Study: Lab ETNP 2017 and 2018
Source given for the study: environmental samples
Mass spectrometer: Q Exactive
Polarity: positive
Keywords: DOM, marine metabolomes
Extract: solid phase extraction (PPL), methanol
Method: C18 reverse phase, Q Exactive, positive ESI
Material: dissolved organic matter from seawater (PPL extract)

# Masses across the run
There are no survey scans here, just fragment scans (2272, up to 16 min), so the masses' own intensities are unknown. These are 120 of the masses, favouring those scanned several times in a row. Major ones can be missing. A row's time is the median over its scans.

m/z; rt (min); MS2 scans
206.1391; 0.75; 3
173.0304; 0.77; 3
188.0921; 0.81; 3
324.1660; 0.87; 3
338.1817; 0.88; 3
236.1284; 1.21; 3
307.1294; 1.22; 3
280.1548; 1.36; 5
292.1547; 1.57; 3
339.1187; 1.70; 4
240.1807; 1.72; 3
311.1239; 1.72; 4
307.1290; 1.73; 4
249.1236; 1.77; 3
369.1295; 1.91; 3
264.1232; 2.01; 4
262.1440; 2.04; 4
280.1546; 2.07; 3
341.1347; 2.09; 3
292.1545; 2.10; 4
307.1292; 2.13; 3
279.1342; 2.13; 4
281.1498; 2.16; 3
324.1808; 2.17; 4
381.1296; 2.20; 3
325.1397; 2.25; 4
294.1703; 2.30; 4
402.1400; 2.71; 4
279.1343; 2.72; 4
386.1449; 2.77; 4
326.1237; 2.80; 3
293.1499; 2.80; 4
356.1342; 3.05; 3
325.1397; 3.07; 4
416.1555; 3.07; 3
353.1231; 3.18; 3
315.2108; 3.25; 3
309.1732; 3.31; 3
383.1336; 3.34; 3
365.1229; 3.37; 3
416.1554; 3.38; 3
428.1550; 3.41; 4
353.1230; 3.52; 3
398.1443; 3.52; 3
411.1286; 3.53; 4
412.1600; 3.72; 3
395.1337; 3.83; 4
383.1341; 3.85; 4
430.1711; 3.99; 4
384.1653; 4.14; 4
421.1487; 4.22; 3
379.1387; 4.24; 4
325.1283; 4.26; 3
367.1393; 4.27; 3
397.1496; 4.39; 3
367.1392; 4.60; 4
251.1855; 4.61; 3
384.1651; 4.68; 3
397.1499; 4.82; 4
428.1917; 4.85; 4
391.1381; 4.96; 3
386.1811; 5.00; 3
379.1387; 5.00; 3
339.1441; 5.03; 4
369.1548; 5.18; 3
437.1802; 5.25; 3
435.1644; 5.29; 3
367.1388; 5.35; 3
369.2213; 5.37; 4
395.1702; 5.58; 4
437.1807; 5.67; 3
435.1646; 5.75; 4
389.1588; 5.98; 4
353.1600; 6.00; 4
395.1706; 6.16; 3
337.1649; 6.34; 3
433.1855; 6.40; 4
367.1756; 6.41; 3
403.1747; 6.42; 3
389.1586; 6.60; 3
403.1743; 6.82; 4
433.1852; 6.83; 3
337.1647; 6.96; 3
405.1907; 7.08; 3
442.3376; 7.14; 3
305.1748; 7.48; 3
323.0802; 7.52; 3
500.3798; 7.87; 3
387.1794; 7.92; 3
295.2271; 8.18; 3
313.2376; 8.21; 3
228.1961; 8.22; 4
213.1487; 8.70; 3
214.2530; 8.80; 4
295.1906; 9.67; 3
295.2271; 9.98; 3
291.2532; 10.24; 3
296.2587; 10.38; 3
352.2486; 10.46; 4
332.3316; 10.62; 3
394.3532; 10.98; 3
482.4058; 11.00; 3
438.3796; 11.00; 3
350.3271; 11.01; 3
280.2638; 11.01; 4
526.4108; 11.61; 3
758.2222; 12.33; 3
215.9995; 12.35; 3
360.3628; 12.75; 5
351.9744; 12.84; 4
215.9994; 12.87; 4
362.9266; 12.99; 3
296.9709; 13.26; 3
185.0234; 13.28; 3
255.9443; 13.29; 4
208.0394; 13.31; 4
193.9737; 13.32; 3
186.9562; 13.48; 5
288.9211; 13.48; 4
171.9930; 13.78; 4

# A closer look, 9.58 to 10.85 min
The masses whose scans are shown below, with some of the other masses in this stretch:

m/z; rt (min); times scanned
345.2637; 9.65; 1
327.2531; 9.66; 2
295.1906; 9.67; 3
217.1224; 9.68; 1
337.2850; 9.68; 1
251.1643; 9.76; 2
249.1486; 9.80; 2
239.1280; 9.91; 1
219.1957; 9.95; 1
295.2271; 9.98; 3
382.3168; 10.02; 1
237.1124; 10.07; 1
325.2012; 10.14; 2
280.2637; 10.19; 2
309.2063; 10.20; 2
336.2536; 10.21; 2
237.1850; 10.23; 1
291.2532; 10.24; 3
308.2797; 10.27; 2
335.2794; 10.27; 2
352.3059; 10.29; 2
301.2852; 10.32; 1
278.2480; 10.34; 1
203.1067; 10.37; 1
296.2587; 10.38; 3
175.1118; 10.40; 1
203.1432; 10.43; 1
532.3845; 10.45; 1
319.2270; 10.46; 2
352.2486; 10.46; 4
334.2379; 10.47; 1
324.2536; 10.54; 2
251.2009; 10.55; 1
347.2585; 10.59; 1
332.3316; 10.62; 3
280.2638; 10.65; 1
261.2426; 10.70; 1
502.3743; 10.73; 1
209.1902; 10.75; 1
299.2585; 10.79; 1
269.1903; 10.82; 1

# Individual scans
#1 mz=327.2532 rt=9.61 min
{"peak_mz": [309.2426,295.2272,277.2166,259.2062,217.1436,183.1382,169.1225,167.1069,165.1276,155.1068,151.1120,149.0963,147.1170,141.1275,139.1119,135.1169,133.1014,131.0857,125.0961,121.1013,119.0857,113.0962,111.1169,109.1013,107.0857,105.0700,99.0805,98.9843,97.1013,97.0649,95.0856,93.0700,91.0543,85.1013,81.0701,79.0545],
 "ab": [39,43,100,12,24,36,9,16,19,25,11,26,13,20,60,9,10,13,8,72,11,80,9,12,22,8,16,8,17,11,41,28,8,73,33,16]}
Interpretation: Ion C19H35O4+, likely [M+H]+ of C19H34O4; structure open. Estimated probability 0.95. Likely class: Fatty Acyls.
Peak assignments:
309.2426 C19H33O3+ loss of H2O
295.2272 C18H31O3+ loss of CH4O
277.2166 C18H29O2+
259.2062 C18H27O+
217.1436 C11H21O4+
183.1382 C11H19O2+
169.1225 C10H17O2+
167.1069 C10H15O2+
165.1276 C11H17O+
155.1068 C9H15O2+
151.1120 C10H15O+
149.0963 C10H13O+
147.1170 C11H15+
141.1275 C9H17O+
139.1119 C9H15O+
135.1169 C10H15+
133.1014 C10H13+
131.0857 C10H11+
125.0961 C8H13O+
121.1013 C9H13+
119.0857 C9H11+
113.0962 C7H13O+
111.1169 C8H15+
109.1013 C8H13+
107.0857 C8H11+
105.0700 C8H9+
99.0805 C6H11O+
97.1013 C7H13+
97.0649 C6H9O+
95.0856 C7H11+
93.0700 C7H9+
91.0543 C7H7+
85.1013 C6H13+
81.0701 C6H9+
79.0545 C6H7+

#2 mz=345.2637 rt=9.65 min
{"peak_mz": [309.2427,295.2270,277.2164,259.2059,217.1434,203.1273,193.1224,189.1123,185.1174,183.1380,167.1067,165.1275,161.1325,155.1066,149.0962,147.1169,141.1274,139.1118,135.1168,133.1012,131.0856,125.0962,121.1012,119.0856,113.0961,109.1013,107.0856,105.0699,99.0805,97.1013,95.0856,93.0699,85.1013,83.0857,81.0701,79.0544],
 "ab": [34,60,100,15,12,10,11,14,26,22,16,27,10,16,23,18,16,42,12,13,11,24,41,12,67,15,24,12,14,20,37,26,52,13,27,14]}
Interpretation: Tentatively the lipid FA 18:1;O3 methyl ester (C19H36O5, [M+H]+). Estimated probability 0.54.
Peak assignments:
309.2427 C19H33O3+ loss of 2 H2O
295.2270 C18H31O3+
277.2164 C18H29O2+
259.2059 C18H27O+
217.1434 C11H21O4+
203.1273 C10H19O4+
189.1123 C9H17O4+
185.1174 C10H17O3+
183.1380 C11H19O2+
167.1067 C10H15O2+
165.1275 C11H17O+
161.1325 C12H17+
155.1066 C9H15O2+
149.0962 C10H13O+
147.1169 C11H15+
141.1274 C9H17O+
139.1118 C9H15O+
135.1168 C10H15+
133.1012 C10H13+
131.0856 C10H11+
125.0962 C8H13O+
121.1012 C9H13+
119.0856 C9H11+
113.0961 C7H13O+
109.1013 C8H13+
107.0856 C8H11+
105.0699 C8H9+
99.0805 C6H11O+
97.1013 C7H13+
95.0856 C7H11+
93.0699 C7H9+
85.1013 C6H13+
83.0857 C6H11+
81.0701 C6H9+
79.0544 C6H7+

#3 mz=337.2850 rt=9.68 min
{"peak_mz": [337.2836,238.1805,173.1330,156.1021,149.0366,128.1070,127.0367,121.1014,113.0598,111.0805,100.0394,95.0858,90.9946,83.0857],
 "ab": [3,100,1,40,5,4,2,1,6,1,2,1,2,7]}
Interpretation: Ion C20H37N2O2+, likely [M+H]+ of C20H36N2O2; structure open. Estimated probability 0.85.
Peak assignments:
337.2836 C20H37N2O2+ (precursor)
238.1805 C14H24NO2+ loss of C6H13N
156.1021 C8H14NO2+
113.0598 C6H9O2+
83.0857 C6H11+

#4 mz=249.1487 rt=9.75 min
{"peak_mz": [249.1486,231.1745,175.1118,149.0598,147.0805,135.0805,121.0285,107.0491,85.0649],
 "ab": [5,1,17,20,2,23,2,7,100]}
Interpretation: The ion is C15H21O3+. Estimated probability 1.00.
Peak assignments:
249.1486 C15H21O3+ (precursor)
175.1118 C12H15O+ loss of C3H6O2
149.0598 C9H9O2+
135.0805 C9H11O+
107.0491 C7H7O+
85.0649 C5H9O+

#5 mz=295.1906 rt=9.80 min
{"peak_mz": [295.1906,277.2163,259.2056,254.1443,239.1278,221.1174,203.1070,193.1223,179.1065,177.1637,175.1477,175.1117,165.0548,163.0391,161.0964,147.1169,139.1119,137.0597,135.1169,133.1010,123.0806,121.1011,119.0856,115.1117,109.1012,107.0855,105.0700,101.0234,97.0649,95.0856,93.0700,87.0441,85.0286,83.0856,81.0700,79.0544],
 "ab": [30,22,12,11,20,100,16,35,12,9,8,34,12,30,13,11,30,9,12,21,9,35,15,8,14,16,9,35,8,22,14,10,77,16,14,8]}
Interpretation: The ion is C17H27O4+. Estimated probability 1.00.
Peak assignments:
295.1906 C17H27O4+ (precursor)
239.1278 C13H19O4+ loss of C4H8
221.1174 C13H17O3+ loss of C4H10O
193.1223 C12H17O2+
179.1065 C11H15O2+
177.1637 C13H21+
175.1477 C13H19+
175.1117 C12H15O+
165.0548 C9H9O3+
161.0964 C11H13O+
147.1169 C11H15+
139.1119 C9H15O+
137.0597 C8H9O2+
135.1169 C10H15+
133.1010 C10H13+
123.0806 C8H11O+
121.1011 C9H13+
119.0856 C9H11+
115.1117 C7H15O+
109.1012 C8H13+
107.0855 C8H11+
105.0700 C8H9+
101.0234 C4H5O3+
97.0649 C6H9O+
95.0856 C7H11+
93.0700 C7H9+
87.0441 C4H7O2+
85.0286 C4H5O2+
83.0856 C6H11+
81.0700 C6H9+
79.0544 C6H7+

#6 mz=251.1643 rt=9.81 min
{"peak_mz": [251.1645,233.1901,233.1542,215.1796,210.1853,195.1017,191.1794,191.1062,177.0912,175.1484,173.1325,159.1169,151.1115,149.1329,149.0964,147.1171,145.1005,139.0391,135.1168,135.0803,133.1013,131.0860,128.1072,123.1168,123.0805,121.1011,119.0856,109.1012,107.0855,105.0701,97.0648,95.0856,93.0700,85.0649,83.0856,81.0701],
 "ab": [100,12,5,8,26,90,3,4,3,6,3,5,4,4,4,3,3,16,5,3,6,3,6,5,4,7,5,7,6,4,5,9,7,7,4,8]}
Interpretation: Ion C15H23O3+, likely [M+H]+ of C15H22O3; structure open. Estimated probability 0.96.
Peak assignments:
251.1645 C15H23O3+ (precursor)
233.1542 C15H21O2+ loss of H2O
195.1017 C11H15O3+ loss of C4H8
191.1062 C12H15O2+ loss of C3H8O
175.1484 C13H19+ loss of C2H4O3
159.1169 C12H15+ loss of C3H8O3
149.1329 C11H17+
149.0964 C10H13O+
139.0391 C7H7O3+
135.1168 C10H15+
133.1013 C10H13+
123.1168 C9H15+
123.0805 C8H11O+
121.1011 C9H13+
119.0856 C9H11+
109.1012 C8H13+
107.0855 C8H11+
105.0701 C8H9+
97.0648 C6H9O+
95.0856 C7H11+
93.0700 C7H9+
85.0649 C5H9O+
83.0856 C6H11+
81.0701 C6H9+

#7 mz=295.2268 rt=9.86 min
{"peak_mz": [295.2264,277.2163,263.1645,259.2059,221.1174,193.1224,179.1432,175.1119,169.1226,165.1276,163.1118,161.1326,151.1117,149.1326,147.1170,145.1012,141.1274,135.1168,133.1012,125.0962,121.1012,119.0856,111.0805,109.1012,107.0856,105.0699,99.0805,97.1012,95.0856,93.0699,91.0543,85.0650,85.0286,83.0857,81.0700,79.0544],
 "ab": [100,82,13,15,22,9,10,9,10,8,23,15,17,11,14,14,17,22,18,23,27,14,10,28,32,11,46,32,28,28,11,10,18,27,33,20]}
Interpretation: The ion is C18H31O3+. Estimated probability 1.00.
Peak assignments:
295.2264 C18H31O3+ (precursor)
277.2163 C18H29O2+ loss of H2O
259.2059 C18H27O+ loss of 2 H2O
193.1224 C12H17O2+
179.1432 C12H19O+
169.1226 C10H17O2+
165.1276 C11H17O+
163.1118 C11H15O+
161.1326 C12H17+
151.1117 C10H15O+
149.1326 C11H17+
147.1170 C11H15+
145.1012 C11H13+
141.1274 C9H17O+
135.1168 C10H15+
133.1012 C10H13+
125.0962 C8H13O+
121.1012 C9H13+
119.0856 C9H11+
111.0805 C7H11O+
109.1012 C8H13+
107.0856 C8H11+
105.0699 C8H9+
99.0805 C6H11O+
97.1012 C7H13+
95.0856 C7H11+
93.0699 C7H9+
91.0543 C7H7+
85.0650 C5H9O+
85.0286 C4H5O2+
83.0857 C6H11+
81.0700 C6H9+
79.0544 C6H7+

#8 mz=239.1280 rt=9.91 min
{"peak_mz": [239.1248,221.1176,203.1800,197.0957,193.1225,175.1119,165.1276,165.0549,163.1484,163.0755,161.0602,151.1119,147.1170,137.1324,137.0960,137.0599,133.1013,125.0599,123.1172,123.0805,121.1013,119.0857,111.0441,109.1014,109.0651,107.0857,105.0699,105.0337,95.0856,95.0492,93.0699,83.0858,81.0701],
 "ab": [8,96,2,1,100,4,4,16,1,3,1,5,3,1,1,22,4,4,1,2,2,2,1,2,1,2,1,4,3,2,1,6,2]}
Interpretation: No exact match. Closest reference: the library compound, CC(C(=O)O)=C1CCC2(C)CCC(O)C(C)C2C1=O ([M+H]+ 267.1591), shifted by -28.0313 (-C2H4). So [M+H]+ of C13H18O4. The link is tentative.
Peak assignments:
221.1176 C13H17O3+ loss of H2O
193.1225 C12H17O2+ loss of CH2O2
175.1119 C12H15O+ loss of CH2O2 + H2O
165.1276 C11H17O+ loss of C2H2O3
147.1170 C11H15+ loss of C2H4O4
137.0960 C9H13O+
133.1013 C10H13+
123.0805 C8H11O+
121.1013 C9H13+
119.0857 C9H11+
109.1014 C8H13+
109.0651 C7H9O+
107.0857 C8H11+
105.0699 C8H9+
95.0856 C7H11+
95.0492 C6H7O+
93.0699 C7H9+
83.0858 C6H11+
81.0701 C6H9+

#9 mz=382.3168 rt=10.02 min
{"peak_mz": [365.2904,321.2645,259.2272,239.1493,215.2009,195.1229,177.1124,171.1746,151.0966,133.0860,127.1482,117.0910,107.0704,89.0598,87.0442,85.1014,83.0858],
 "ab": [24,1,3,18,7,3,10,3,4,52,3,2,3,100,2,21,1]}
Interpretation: Ion C19H44NO6+, likely [M+NH4]+ of C19H40O6; structure open. Estimated probability 1.00. Likely class: Organooxygen compounds.
Peak assignments:
365.2904 C19H41O6+ loss of NH3
239.1493 C10H23O6+
177.1124 C8H17O4+
133.0860 C6H13O3+
89.0598 C4H9O2+
85.1014 C6H13+

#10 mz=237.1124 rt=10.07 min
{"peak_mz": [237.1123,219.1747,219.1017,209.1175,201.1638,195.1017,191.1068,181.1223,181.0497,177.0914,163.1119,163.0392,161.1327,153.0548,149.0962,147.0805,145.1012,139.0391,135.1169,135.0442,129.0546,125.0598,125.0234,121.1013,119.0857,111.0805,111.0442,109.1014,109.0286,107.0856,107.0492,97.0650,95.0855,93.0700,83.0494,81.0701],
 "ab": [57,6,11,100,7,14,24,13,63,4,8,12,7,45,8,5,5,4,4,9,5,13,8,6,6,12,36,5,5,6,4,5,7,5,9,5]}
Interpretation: The ion is C13H17O4+. Estimated probability 0.99.
Peak assignments:
237.1123 C13H17O4+ (precursor)
219.1017 C13H15O3+ loss of H2O
209.1175 C12H17O3+ loss of CO
195.1017 C11H15O3+ loss of C2H2O
191.1068 C12H15O2+ loss of CH2O2
181.1223 C11H17O2+ loss of C2O2
181.0497 C9H9O4+ loss of C4H8
177.0914 C11H13O2+ loss of C2H4O2
163.1119 C11H15O+ loss of C2H2O3
163.0392 C9H7O3+ loss of C4H10O
153.0548 C8H9O3+ loss of C5H8O
149.0962 C10H13O+ loss of C3H4O3
147.0805 C10H11O+ loss of C3H6O3
145.1012 C11H13+ loss of C2H4O4
139.0391 C7H7O3+ loss of C6H10O
135.1169 C10H15+
135.0442 C8H7O2+
129.0546 C6H9O3+
125.0598 C7H9O2+
125.0234 C6H5O3+
121.1013 C9H13+
119.0857 C9H11+
111.0805 C7H11O+
111.0442 C6H7O2+
109.1014 C8H13+
109.0286 C6H5O2+
107.0856 C8H11+
107.0492 C7H7O+
97.0650 C6H9O+
95.0855 C7H11+
93.0700 C7H9+
83.0494 C5H7O+
81.0701 C6H9+

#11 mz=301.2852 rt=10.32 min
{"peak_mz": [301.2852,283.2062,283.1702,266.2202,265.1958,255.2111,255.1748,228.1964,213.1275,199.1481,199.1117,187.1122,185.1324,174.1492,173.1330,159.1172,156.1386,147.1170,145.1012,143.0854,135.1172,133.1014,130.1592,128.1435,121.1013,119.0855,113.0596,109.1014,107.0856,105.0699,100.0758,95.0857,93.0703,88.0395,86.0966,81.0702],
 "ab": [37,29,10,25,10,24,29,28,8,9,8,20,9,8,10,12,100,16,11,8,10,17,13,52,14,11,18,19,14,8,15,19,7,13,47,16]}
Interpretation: The ion is C17H37N2O2+. This ion alone may not settle the call. Estimated probability 0.92.
Peak assignments:
301.2852 C17H37N2O2+ (precursor)
228.1964 C13H26NO2+ loss of C4H11N
174.1492 C9H20NO2+
159.1172 C12H15+
156.1386 C9H18NO+
147.1170 C11H15+
145.1012 C11H13+
135.1172 C10H15+
133.1014 C10H13+
130.1592 C8H20N+
128.1435 C8H18N+
121.1013 C9H13+
119.0855 C9H11+
113.0596 C6H9O2+
109.1014 C8H13+
107.0856 C8H11+
105.0699 C8H9+
100.0758 C5H10NO+
95.0857 C7H11+
93.0703 C7H9+
88.0395 C3H6NO2+
86.0966 C5H12N+
81.0702 C6H9+

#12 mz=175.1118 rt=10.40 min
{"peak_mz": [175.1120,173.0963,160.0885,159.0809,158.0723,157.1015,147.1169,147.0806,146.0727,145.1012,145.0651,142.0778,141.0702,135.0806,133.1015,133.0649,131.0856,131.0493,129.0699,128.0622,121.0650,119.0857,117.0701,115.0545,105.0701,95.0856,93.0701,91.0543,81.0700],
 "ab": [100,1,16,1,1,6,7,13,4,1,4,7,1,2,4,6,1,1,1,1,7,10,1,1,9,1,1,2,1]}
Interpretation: The ion is C12H15O+. Estimated probability 1.00.
Peak assignments:
175.1120 C12H15O+ (precursor)
160.0885 C11H12O+•
157.1015 C12H13+ loss of H2O
147.1169 C11H15+ loss of CO
147.0806 C10H11O+ loss of C2H4
146.0727 C10H10O+•
145.0651 C10H9O+ loss of C2H6
142.0778 C11H10+•
141.0702 C11H9+
135.0806 C9H11O+ loss of C3H4
133.1015 C10H13+ loss of C2H2O
133.0649 C9H9O+ loss of C3H6
131.0856 C10H11+ loss of C2H4O
131.0493 C9H7O+ loss of C3H8
129.0699 C10H9+ loss of C2H6O
121.0650 C8H9O+ loss of C4H6
119.0857 C9H11+ loss of C3H4O
117.0701 C9H9+ loss of C3H6O
115.0545 C9H7+ loss of C3H8O
105.0701 C8H9+ loss of C4H6O
93.0701 C7H9+ loss of C5H6O
91.0543 C7H7+ loss of C5H8O
81.0700 C6H9+ loss of C6H6O

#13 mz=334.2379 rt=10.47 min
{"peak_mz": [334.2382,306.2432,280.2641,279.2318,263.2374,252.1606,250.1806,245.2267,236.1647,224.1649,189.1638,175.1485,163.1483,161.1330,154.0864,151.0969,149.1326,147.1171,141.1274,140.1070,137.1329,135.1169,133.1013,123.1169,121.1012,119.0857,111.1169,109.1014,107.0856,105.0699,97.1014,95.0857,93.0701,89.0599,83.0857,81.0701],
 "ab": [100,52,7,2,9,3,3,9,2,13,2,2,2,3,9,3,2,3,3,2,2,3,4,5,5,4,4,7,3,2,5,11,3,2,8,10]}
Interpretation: Tentative composition C20H32NO3+. Estimated probability 0.82.
Peak assignments:
334.2382 C20H32NO3+ (precursor)
306.2432 C19H32NO2+ loss of CO
279.2318 C18H31O2+ loss of C2HNO
263.2374 C18H31O+ loss of C2HNO2
252.1606 C14H22NO3+ loss of C6H10
250.1806 C15H24NO2+ loss of C5H8O
245.2267 C18H29+ loss of C2H3NO3
224.1649 C13H22NO2+
189.1638 C14H21+
175.1485 C13H19+
163.1483 C12H19+
161.1330 C12H17+
154.0864 C8H12NO2+
149.1326 C11H17+
147.1171 C11H15+
141.1274 C9H17O+
140.1070 C8H14NO+
135.1169 C10H15+
133.1013 C10H13+
123.1169 C9H15+
121.1012 C9H13+
119.0857 C9H11+
111.1169 C8H15+
109.1014 C8H13+
107.0856 C8H11+
105.0699 C8H9+
97.1014 C7H13+
95.0857 C7H11+
93.0701 C7H9+
83.0857 C6H11+
81.0701 C6H9+

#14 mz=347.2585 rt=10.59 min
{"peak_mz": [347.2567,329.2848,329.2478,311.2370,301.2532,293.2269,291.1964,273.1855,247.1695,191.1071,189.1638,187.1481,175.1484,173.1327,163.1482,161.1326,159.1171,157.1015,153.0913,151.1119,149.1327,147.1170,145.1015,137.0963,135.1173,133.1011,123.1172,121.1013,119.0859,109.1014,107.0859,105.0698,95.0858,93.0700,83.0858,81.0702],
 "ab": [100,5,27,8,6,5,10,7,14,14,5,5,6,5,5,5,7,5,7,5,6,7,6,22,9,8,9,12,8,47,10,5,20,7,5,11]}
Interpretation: The ion is C22H35O3+. Estimated probability 0.99.
Peak assignments:
347.2567 C22H35O3+ (precursor)
329.2478 C22H33O2+ loss of H2O
311.2370 C22H31O+ loss of 2 H2O
301.2532 C21H33O+ loss of CH2O2
293.2269 C22H29+ loss of 3 H2O
291.1964 C18H27O3+ loss of C4H8
273.1855 C18H25O2+ loss of C4H10O
247.1695 C16H23O2+
191.1071 C12H15O2+
189.1638 C14H21+
187.1481 C14H19+
175.1484 C13H19+
173.1327 C13H17+
163.1482 C12H19+
161.1326 C12H17+
159.1171 C12H15+
157.1015 C12H13+
153.0913 C9H13O2+
151.1119 C10H15O+
149.1327 C11H17+
147.1170 C11H15+
145.1015 C11H13+
137.0963 C9H13O+
135.1173 C10H15+
133.1011 C10H13+
123.1172 C9H15+
121.1013 C9H13+
119.0859 C9H11+
109.1014 C8H13+
107.0859 C8H11+
105.0698 C8H9+
95.0858 C7H11+
93.0700 C7H9+
83.0858 C6H11+
81.0702 C6H9+

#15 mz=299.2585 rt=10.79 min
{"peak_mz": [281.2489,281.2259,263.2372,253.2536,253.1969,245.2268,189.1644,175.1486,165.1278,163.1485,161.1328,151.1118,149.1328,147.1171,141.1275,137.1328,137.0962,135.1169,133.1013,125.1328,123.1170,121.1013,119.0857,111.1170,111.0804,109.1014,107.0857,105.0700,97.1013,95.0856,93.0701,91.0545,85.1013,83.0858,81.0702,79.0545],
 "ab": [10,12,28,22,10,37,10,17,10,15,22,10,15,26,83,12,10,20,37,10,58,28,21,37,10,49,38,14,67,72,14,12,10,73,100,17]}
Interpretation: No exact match. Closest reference: FA 18:2 ([M+H]+ 281.2475), shifted by +18.0106 (+H2O). Ion formula C18H35O3+. Most simply water added: a hydrated form, or a less dehydrated ion of the same compound, position undetermined. The scaffold is a hypothesis.
Peak assignments:
263.2372 C18H31O+ loss of 2 H2O
245.2268 C18H29+ loss of 3 H2O
163.1485 C12H19+
161.1328 C12H17+
151.1118 C10H15O+
149.1328 C11H17+
147.1171 C11H15+
141.1275 C9H17O+
137.1328 C10H17+
137.0962 C9H13O+
135.1169 C10H15+
133.1013 C10H13+
125.1328 C9H17+
123.1170 C9H15+
121.1013 C9H13+
119.0857 C9H11+
111.1170 C8H15+
111.0804 C7H11O+
109.1014 C8H13+
107.0857 C8H11+
105.0700 C8H9+
97.1013 C7H13+
95.0856 C7H11+
93.0701 C7H9+
91.0545 C7H7+
85.1013 C6H13+
83.0858 C6H11+
81.0702 C6H9+

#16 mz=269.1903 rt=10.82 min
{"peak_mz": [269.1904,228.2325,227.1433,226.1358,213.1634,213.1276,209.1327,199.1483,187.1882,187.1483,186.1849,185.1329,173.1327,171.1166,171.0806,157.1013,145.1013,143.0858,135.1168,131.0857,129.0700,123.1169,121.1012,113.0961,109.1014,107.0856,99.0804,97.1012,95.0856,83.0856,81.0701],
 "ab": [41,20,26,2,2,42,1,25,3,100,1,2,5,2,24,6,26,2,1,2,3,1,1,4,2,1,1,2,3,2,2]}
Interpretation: The ion is C19H25O+. Estimated probability 1.00.
Peak assignments:
269.1904 C19H25O+ (precursor)
227.1433 C16H19O+ loss of C3H6
213.1276 C15H17O+ loss of C4H8
199.1483 C15H19+ loss of C4H6O
187.1483 C14H19+ loss of C5H6O
173.1327 C13H17+ loss of C6H8O
171.0806 C12H11O+ loss of C7H14
157.1013 C12H13+
145.1013 C11H13+

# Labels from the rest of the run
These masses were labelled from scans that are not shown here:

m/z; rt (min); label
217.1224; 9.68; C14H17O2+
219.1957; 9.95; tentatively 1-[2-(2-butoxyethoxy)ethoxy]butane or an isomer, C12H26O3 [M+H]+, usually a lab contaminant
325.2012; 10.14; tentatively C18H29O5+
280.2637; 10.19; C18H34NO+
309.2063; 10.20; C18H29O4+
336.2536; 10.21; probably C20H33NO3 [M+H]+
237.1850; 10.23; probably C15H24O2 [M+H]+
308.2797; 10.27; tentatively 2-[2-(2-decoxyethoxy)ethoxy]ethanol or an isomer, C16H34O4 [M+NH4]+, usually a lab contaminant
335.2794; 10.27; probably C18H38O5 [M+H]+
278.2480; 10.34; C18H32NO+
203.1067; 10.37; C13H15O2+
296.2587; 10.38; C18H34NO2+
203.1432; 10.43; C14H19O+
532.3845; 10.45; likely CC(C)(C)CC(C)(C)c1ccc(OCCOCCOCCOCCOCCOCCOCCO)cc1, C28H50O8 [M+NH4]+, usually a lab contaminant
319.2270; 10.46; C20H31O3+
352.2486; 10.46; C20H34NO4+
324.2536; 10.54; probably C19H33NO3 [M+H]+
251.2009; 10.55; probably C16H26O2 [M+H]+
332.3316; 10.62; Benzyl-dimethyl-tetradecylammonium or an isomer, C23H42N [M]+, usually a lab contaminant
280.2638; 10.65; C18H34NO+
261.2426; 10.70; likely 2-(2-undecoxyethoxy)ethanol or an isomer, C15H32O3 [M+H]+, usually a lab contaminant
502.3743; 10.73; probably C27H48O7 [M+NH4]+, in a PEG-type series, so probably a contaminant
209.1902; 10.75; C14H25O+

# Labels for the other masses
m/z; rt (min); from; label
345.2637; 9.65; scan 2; tentatively FA 18:1;O3 methyl ester, C19H36O5 [M+H]+
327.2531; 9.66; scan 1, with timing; probably [M+H-H2O]+ of the molecule that gives 345.2637 (tentatively FA 18:1;O3 methyl ester)
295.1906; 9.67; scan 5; C17H27O4+
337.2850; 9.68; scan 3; probably C20H36N2O2 [M+H]+
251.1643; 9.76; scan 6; probably C15H22O3 [M+H]+
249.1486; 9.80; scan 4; C15H21O3+
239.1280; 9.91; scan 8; probably C13H18O4 [M+H]+
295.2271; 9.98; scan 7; C18H31O3+
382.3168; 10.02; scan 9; probably C19H40O6 [M+NH4]+, in a PEG-type series, so probably a contaminant
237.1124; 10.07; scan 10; C13H17O4+
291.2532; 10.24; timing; probably [M+H]+ of the molecule that gives 308.2797 (tentatively 2-[2-(2-decoxyethoxy)ethoxy]ethanol or an isomer), usually a lab contaminant
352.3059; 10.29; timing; probably [M+NH4]+ of the molecule that gives 335.2794 (C18H38O5)
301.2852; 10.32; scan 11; probably C17H37N2O2+
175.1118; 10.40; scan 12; C12H15O+
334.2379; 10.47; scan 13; tentatively C20H32NO3+
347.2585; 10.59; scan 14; C22H35O3+
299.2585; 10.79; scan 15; C18H35O3+
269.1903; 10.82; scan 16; C19H25O+

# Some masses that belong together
- At 9.65 min, 2 masses probably come from one molecule, tentatively FA 18:1;O3 methyl ester (C19H36O5): 345.2637 [M+H]+ and 327.2531 [M+H-H2O]+.
- At 10.27 min, 2 masses probably come from one molecule, tentatively 2-[2-(2-decoxyethoxy)ethoxy]ethanol or an isomer (C16H34O4), usually a lab contaminant: 308.2797 [M+NH4]+ and 291.2532 [M+H]+.
- At 10.27 min, 2 masses probably come from one molecule, C18H38O5: 335.2794 [M+H]+ and 352.3059 [M+NH4]+.